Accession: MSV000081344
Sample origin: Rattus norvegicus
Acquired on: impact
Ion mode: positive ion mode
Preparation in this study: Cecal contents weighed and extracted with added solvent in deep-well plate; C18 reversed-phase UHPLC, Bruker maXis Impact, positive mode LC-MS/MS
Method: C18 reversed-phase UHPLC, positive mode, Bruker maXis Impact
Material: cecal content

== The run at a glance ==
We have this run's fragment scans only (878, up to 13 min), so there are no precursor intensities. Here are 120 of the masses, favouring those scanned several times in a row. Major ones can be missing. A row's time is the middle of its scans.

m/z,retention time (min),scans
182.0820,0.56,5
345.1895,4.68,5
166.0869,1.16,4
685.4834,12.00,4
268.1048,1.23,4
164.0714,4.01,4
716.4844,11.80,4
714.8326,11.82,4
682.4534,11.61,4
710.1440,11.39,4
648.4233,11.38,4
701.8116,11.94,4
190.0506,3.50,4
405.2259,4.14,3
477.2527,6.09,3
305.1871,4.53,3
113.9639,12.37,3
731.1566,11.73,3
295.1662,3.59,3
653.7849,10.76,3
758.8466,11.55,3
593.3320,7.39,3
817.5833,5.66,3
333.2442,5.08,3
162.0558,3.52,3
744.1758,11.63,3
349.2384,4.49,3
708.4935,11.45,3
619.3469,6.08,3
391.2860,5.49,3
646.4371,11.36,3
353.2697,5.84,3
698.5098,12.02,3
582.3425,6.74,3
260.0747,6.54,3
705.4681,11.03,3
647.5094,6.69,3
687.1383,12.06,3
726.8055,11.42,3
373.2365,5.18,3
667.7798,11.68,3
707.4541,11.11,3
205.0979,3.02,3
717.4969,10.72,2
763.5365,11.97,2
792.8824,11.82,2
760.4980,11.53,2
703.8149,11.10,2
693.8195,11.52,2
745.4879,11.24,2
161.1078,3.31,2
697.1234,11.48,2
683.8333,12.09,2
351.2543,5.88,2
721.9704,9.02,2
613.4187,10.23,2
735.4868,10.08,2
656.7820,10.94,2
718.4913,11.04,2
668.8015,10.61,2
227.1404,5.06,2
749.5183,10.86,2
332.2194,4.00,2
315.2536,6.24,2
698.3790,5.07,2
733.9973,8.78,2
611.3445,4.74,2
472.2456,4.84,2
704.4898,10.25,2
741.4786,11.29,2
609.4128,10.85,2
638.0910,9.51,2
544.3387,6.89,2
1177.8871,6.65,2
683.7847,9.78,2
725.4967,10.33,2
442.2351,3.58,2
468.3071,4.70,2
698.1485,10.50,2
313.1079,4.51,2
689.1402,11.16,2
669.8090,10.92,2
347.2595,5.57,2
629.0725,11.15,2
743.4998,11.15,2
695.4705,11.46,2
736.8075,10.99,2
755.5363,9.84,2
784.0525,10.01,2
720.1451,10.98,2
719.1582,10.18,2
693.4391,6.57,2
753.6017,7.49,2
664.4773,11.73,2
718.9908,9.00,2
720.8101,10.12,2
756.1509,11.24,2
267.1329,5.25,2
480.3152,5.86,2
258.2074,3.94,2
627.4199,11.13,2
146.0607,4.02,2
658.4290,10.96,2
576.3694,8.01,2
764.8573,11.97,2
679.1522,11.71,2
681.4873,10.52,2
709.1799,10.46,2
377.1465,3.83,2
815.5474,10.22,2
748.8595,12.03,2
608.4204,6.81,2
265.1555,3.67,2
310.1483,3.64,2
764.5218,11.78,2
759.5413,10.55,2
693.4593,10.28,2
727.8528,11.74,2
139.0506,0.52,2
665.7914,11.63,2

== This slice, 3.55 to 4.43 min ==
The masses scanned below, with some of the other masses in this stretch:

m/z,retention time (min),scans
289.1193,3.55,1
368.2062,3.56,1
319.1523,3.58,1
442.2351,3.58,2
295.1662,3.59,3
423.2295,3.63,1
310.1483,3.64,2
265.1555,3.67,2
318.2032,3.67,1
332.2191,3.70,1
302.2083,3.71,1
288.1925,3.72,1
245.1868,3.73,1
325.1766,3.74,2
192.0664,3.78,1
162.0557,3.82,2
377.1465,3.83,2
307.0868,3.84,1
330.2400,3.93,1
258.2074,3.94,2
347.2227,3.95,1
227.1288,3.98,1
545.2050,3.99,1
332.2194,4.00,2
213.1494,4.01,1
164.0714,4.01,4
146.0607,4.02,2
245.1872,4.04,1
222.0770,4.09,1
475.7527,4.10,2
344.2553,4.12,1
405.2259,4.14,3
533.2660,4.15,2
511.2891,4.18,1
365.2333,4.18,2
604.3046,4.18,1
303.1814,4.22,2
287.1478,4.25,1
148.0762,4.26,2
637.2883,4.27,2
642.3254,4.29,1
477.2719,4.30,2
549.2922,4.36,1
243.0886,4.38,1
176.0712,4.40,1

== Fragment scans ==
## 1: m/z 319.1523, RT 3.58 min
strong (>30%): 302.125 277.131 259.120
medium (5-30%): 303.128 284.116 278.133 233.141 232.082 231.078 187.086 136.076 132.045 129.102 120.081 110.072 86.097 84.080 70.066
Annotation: Mass differences fit NH3 to 302.125, H2O + NH3 to 284.116. Low-mass fragments fit 136.076 C8H10NO+, 120.081 C8H10N+, 86.097 C5H12N+, 84.080 C5H10N+, 70.066 C4H8N+.

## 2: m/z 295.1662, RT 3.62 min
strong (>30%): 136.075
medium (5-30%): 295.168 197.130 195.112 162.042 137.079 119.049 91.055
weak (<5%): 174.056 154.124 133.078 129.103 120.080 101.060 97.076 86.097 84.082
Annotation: Ion formula C15H23N2O4+; adduct and structure open.

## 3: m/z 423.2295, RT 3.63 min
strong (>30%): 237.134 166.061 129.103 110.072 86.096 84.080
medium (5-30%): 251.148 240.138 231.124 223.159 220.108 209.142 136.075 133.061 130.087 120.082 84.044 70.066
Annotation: Low-mass fragments fit 129.103 C6H13N2O+, 120.082 C8H10N+, 86.096 C5H12N+, 84.080 C5H10N+, 84.044 C4H6NO+. Possible markers: 120.082 (phenylalanine immonium), 86.096 (leucine or isoleucine immonium), 84.080 (lysine or pipecolate immonium).

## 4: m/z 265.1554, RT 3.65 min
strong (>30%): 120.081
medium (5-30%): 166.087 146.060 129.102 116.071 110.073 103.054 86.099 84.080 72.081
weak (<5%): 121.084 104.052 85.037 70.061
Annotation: Ion C14H21N2O3+, likely [M+H]+ of C14H20N2O3; structure open. (p = 0.95). Class: Carboxylic acids and derivatives.
Peaks: 166.087 C9H12NO2+ (C5H9NO lost); 146.060 C9H8NO+; 129.102 C6H13N2O+; 120.081 C8H10N+; 116.071 C5H10NO2+; 103.054 C8H7+; 84.080 C5H10N+; 72.081 C4H10N+
Chance of each structure for C14H20N2O3 [M+H]+: 0.10 Valylphenylalanine, CC(C)C(N)C(=O)NC(Cc1ccccc1)C(=O)O; 0.90 something else

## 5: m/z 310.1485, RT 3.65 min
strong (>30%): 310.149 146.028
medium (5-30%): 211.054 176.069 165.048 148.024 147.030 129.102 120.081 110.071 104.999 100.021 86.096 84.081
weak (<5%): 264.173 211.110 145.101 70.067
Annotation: Ion C16H24NO3S+, likely [M+H]+ of C16H23NO3S; structure open. This scan alone may not settle the call. (p = 0.70).
Peaks: 310.149 C16H24NO3S+ (precursor); 146.028 C5H8NO2S+; 120.081 C8H10N+; 100.021 C4H6NS+; 86.096 C5H12N+; 84.081 C5H10N+
Chance of each structure for C16H23NO3S [M+H]+: 0.21 CCC(C)(C)c1ccc(OCC2NC(C(=O)O)CS2)cc1; 0.04 Cc1ccc(C(C)(C)C)c(OCC2NC(C(=O)O)CS2)c1; 0.75 something else

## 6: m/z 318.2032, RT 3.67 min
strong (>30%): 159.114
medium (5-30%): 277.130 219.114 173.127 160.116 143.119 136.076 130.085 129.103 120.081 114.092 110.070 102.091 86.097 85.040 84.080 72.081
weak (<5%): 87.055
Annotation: Tentative composition C14H28N3O5+. This ion alone may not settle the call. (p = 0.72).
Peaks: 219.114 C12H15N2O2+; 159.114 C7H15N2O2+; 143.119 C7H15N2O+; 136.076 C8H10NO+; 129.103 C6H13N2O+; 120.081 C8H10N+; 114.092 C6H12NO+; 102.091 C5H12NO+; 87.055 C3H7N2O+; 86.097 C5H12N+; 85.040 C3H5N2O+; 84.080 C5H10N+; 72.081 C4H10N+

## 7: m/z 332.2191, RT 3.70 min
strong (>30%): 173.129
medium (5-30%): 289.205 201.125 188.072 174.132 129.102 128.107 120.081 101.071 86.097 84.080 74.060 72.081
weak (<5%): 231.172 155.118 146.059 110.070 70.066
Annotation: Ion C15H30N3O5+, likely [M+H]+ of C15H29N3O5; structure open. (p = 0.97).
Peaks: 201.125 C9H17N2O3+; 173.129 C8H17N2O2+; 155.118 C8H15N2O+; 129.102 C6H13N2O+; 128.107 C7H14NO+; 120.081 C8H10N+; 101.071 C4H9N2O+; 86.097 C5H12N+; 84.080 C5H10N+; 74.060 C3H8NO+; 72.081 C4H10N+
Chance of each structure for C15H29N3O5 [M+H]+: 0.19 Thr-Val-Ile, CCC(C)C(NC(=O)C(NC(=O)C(N)C(C)O)C(C)C)C(=O)O; 0.17 Thr-Val-Leu, CC(C)CC(NC(=O)C(NC(=O)C(N)C(C)O)C(C)C)C(=O)O; 0.64 something else

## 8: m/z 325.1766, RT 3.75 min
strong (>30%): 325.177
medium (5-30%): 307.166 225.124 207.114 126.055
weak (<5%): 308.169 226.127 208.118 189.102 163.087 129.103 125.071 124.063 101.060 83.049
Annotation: Ion C16H25N2O5+, likely [M+H]+ of C16H24N2O5; structure open. This scan alone may not settle the call. (p = 0.71).
Peaks: 325.177 C16H25N2O5+ (precursor); 307.166 C16H23N2O4+ (H2O lost); 225.124 C11H17N2O3+; 207.114 C11H15N2O2+; 189.102 C11H13N2O+; 163.087 C9H11N2O+; 129.103 C6H13N2O+; 126.055 C6H8NO2+; 125.071 C6H9N2O+; 101.060 C5H9O2+; 83.049 C5H7O+

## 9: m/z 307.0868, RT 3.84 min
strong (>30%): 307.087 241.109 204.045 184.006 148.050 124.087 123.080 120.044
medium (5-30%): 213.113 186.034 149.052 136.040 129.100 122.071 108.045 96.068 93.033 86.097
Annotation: [M+H]+ of C13H14N4O3S, probably Cc1cc(C)nc(NS(=O)(=O)c2ccc(NC=O)cc2)n1. (p = 0.72).
Peaks: 307.087 C13H15N4O3S+ (precursor); 241.109 C13H13N4O+ (H2O2S lost); 213.113 C12H13N4+ (CH2O3S lost); 204.045 C6H10N3O3S+; 186.034 C6H8N3O2S+; 184.006 C7H6NO3S+; 148.050 C7H6N3O+; 136.040 C7H6NO2+; 124.087 C6H10N3+; 123.080 C6H9N3+•; 122.071 C6H8N3+; 120.044 C7H6NO+; 108.045 C6H6NO+; 93.033 C6H5O+
Chance of each structure for C13H14N4O3S [M+H]+: 0.72 Cc1cc(C)nc(NS(=O)(=O)c2ccc(NC=O)cc2)n1; 0.28 something else

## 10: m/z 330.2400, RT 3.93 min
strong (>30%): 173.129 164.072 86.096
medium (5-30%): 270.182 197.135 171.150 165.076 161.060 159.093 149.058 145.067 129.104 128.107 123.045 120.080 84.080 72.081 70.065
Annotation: Ion C16H32N3O4+, likely [M+H]+ of C16H31N3O4; structure open. This scan alone may not settle the call. (p = 0.90).
Peaks: 270.182 C13H24N3O3+ (C3H8O lost); 173.129 C8H17N2O2+; 171.150 C9H19N2O+; 164.072 C9H10NO2+; 161.060 C10H9O2+; 159.093 C10H11N2+; 128.107 C7H14NO+; 123.045 C7H7O2+; 86.096 C5H12N+; 84.080 C5H10N+; 72.081 C4H10N+; 70.065 C4H8N+
Chance of each structure for C16H31N3O4 [M+H]+: 0.27 Val-Val-Ile, CCC(C)C(NC(=O)C(NC(=O)C(N)C(C)C)C(C)C)C(=O)O; 0.08 Val-Val-Leu, CC(C)CC(NC(=O)C(NC(=O)C(N)C(C)C)C(C)C)C(=O)O; 0.65 something else

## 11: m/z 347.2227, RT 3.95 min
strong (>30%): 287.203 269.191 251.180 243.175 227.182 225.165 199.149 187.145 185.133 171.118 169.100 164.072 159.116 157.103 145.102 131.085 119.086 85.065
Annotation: Ion C21H31O4+, likely [M+H]+ of C21H30O4; structure open. (p = 0.79).
Peaks: 287.203 C19H27O2+ (C2H4O2 lost); 269.191 C19H25O+ (C2H6O3 lost); 251.180 C19H23+; 243.175 C17H23O+; 225.165 C17H21+; 199.149 C15H19+; 185.133 C14H17+; 171.118 C13H15+; 145.102 C11H13+; 119.086 C9H11+; 85.065 C5H9O+

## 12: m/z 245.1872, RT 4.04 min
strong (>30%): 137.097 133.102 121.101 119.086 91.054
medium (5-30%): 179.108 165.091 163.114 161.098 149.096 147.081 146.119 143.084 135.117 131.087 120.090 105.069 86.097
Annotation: Low-mass fragments fit 137.097 C9H13O+, 135.117 C10H15+, 121.101 C9H13+, 86.097 C5H12N+. Candidate ion formulas, none certain: C12H25N2O3+, score 0.25.

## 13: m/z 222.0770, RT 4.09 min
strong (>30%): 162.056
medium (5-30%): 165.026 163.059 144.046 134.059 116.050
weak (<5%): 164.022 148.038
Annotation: Ion C11H12NO4+, likely [M+H]+ of C11H11NO4; structure open. This scan alone may not settle the call. (p = 0.92).
Peaks: 162.056 C9H8NO2+ (C2H4O2 lost); 144.046 C9H6NO+ (C2H6O3 lost); 116.050 C8H6N+
Chance of each structure for C11H11NO4 [M+H]+: 0.10 Methyl 5-hydroxyoxindole-3-acetate, COC(=O)CC1C(=O)Nc2ccc(O)cc21; 0.04 3,5-dihydroxy-3-(2-oxopropyl)-1H-indol-2-one, CC(=O)CC1(O)C(=O)Nc2ccc(O)cc21; 0.86 something else

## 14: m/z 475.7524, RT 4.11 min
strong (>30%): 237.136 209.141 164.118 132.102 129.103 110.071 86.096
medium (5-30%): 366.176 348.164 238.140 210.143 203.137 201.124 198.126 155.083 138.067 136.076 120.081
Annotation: Low-mass fragments fit 136.076 C8H10NO+, 132.102 C6H14NO2+, 120.081 C8H10N+, 110.071 C5H8N3+, 86.096 C5H12N+. Possible markers: 136.076 (tyrosine immonium), 120.081 (phenylalanine immonium), 110.071 (histidine immonium).

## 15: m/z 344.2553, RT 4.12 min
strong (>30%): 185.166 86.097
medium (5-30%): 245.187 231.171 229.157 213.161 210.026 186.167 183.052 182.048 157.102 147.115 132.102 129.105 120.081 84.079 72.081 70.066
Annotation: Ion C17H34N3O4+, likely [M+H]+ of C17H33N3O4; structure open. This scan alone may not settle the call. (p = 0.89).
Peaks: 245.187 C12H25N2O3+ (C5H9NO lost); 231.171 C11H23N2O3+; 229.157 C14H19N3+•; 213.161 C11H21N2O2+; 185.166 C10H21N2O+; 157.102 C12H13+; 132.102 C6H14NO2+; 120.081 C8H10N+; 86.097 C5H12N+; 72.081 C4H10N+; 70.066 C4H8N+

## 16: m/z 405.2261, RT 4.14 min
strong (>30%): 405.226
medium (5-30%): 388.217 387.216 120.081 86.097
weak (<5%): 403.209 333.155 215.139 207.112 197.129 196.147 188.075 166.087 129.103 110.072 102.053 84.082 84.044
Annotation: Mass differences fit H2O to 387.216. Low-mass fragments fit 120.081 C8H10N+, 86.097 C5H12N+, 84.082 C5H10N+, 84.044 C4H6NO+. Possible markers: 120.081 (phenylalanine immonium), 86.097 (leucine or isoleucine immonium). Candidate ion formulas, none certain: C18H33N2O8+, score 0.11.

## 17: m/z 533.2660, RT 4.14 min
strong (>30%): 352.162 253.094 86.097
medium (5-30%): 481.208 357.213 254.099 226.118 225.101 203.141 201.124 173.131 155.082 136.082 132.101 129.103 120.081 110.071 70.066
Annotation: Low-mass fragments fit 120.081 C8H10N+, 110.071 C5H8N3+, 86.097 C5H12N+, 70.066 C4H8N+. Possible markers: 120.081 (phenylalanine immonium), 110.071 (histidine immonium), 86.097 (leucine or isoleucine immonium).

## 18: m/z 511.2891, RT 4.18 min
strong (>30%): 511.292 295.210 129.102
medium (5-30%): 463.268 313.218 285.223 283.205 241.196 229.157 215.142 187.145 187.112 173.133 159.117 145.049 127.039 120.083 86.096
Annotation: Tentative composition C23H39N6O7+. The call may need more than this one scan. (p = 0.57).
Peaks: 511.292 C23H39N6O7+ (precursor); 463.268 C22H35N6O5+ (CH4O2 lost); 295.210 C10H27N6O4+; 241.196 C18H25+; 229.157 C14H19N3+•; 215.142 C13H17N3+•; 187.145 C9H19N2O2+; 187.112 C13H15O+; 173.133 C13H17+; 159.117 C12H15+; 145.049 C6H9O4+; 129.102 C6H13N2O+; 127.039 C6H7O3+

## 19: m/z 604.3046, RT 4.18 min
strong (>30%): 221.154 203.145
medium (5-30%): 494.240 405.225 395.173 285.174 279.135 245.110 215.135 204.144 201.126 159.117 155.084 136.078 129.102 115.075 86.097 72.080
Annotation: Low-mass fragments fit 159.117 C12H15+, 86.097 C5H12N+, 72.080 C4H10N+. Possible markers: 86.097 (leucine or isoleucine immonium).

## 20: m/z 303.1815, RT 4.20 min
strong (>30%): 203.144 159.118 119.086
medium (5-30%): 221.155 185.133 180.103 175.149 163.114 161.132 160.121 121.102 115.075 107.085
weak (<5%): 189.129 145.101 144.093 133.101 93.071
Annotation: Ion C15H27O6+, likely [M+H]+ of C15H26O6; structure open. (p = 0.70).
Peaks: 221.155 C14H21O2+; 203.144 C14H19O+; 185.133 C14H17+; 175.149 C13H19+; 161.132 C12H17+; 159.118 C12H15+; 145.101 C11H13+; 133.101 C10H13+; 121.102 C9H13+; 119.086 C9H11+; 115.075 C6H11O2+; 107.085 C8H11+; 93.071 C7H9+

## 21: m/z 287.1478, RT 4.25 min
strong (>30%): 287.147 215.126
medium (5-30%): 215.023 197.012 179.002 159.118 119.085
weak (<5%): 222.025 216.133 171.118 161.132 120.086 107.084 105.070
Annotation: Low-mass fragments fit 159.118 C12H15+, 119.085 C9H11+.

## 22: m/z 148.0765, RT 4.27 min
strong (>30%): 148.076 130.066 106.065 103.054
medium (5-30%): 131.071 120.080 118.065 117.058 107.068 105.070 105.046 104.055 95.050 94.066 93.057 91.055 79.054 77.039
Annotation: [M+H]+ of C9H9NO, probably O=C1CCc2ccccc2N1. (p = 0.81).
Peaks: 148.076 C9H10NO+ (precursor); 130.066 C9H8N+ (H2O lost); 120.080 C8H10N+ (CO lost); 118.065 C8H8N+ (CH2O lost); 106.065 C7H8N+ (C2H2O lost); 105.070 C8H9+ (HNCO lost); 103.054 C8H7+ (CH3NO lost); 95.050 C6H7O+ (C3H3N lost); 94.066 C6H8N+ (C3H2O lost); 91.055 C7H7+ benzyl/tropylium; 79.054 C6H7+ (C3H3NO lost); 77.039 C6H5+ phenyl
Chance of each structure for C9H9NO [M+H]+: 0.81 O=C1CCc2ccccc2N1; 0.19 something else

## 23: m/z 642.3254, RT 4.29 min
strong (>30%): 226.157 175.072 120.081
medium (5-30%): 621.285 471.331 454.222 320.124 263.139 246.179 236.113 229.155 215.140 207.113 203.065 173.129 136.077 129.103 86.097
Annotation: Low-mass fragments fit 129.103 C6H13N2O+, 120.081 C8H10N+, 86.097 C5H12N+. Possible markers: 120.081 (phenylalanine immonium), 86.097 (leucine or isoleucine immonium).

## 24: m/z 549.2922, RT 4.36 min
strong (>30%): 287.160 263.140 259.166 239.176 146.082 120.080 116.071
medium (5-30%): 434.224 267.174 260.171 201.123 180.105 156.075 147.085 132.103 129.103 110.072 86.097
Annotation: Tentative composition C27H41N4O8+. (p = 0.63).
Peaks: 287.160 C13H23N2O5+; 263.140 C14H19N2O3+; 259.166 C12H23N2O4+; 239.176 C13H23N2O2+; 201.123 C9H17N2O3+; 146.082 C6H12NO3+; 132.103 C6H14NO2+; 129.103 C6H13N2O+; 120.080 C8H10N+; 116.071 C5H10NO2+; 110.072 C5H8N3+; 86.097 C5H12N+

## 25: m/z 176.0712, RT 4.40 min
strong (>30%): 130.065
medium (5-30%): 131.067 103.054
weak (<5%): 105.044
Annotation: [M+H]+ of C10H9NO2, probably Indole-3-acetic acid, O=C(O)Cc1c[nH]c2ccccc12. (p = 0.71). Class: Indoles and derivatives.
Peaks: 130.065 C9H8N+ indolylmethyl (quinolinium); 103.054 C8H7+ (C2H3NO2 lost)
Chance of each structure for C10H9NO2 [M+H]+: 0.71 Indole-3-acetic acid, O=C(O)Cc1c[nH]c2ccccc12; 0.29 something else

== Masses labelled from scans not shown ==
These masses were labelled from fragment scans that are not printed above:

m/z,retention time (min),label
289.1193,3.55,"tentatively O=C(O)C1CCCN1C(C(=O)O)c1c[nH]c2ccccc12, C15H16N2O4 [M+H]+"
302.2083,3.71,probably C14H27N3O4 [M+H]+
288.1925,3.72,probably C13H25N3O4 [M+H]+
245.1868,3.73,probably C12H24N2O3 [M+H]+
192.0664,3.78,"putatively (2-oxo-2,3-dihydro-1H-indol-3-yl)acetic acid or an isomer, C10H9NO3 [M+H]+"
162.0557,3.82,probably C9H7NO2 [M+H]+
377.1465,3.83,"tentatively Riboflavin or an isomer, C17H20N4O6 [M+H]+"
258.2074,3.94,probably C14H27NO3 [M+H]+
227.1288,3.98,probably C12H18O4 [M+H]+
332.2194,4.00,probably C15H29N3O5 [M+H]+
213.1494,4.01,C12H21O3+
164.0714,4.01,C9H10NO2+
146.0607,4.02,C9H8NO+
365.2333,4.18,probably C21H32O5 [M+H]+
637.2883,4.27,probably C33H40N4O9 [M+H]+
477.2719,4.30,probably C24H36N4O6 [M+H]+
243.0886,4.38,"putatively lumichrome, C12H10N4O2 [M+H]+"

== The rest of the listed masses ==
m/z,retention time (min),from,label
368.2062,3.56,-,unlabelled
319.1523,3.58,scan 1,unlabelled
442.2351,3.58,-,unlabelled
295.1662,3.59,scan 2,probably C15H23N2O4+
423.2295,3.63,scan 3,unlabelled
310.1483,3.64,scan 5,probably C16H23NO3S [M+H]+
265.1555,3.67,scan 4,probably C14H20N2O3 [M+H]+
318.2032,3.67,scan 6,tentatively C14H28N3O5+
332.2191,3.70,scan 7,probably C15H29N3O5 [M+H]+
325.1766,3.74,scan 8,probably C16H24N2O5 [M+H]+
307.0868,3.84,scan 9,"likely Cc1cc(C)nc(NS(=O)(=O)c2ccc(NC=O)cc2)n1, C13H14N4O3S [M+H]+"
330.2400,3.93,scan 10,probably C16H31N3O4 [M+H]+
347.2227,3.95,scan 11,probably C21H30O4 [M+H]+
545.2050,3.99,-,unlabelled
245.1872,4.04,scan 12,unlabelled
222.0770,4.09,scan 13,probably C11H11NO4 [M+H]+
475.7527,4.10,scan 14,unlabelled
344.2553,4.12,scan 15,probably C17H33N3O4 [M+H]+
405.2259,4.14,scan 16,unlabelled
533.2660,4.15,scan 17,unlabelled
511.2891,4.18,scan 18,tentatively C23H39N6O7+
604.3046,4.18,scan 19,unlabelled
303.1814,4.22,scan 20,probably C15H26O6 [M+H]+
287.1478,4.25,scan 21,unlabelled
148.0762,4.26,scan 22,"likely O=C1CCc2ccccc2N1, C9H9NO [M+H]+"
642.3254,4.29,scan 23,unlabelled
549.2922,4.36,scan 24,tentatively C27H41N4O8+
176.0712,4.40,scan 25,"likely Indole-3-acetic acid, C10H9NO2 [M+H]+"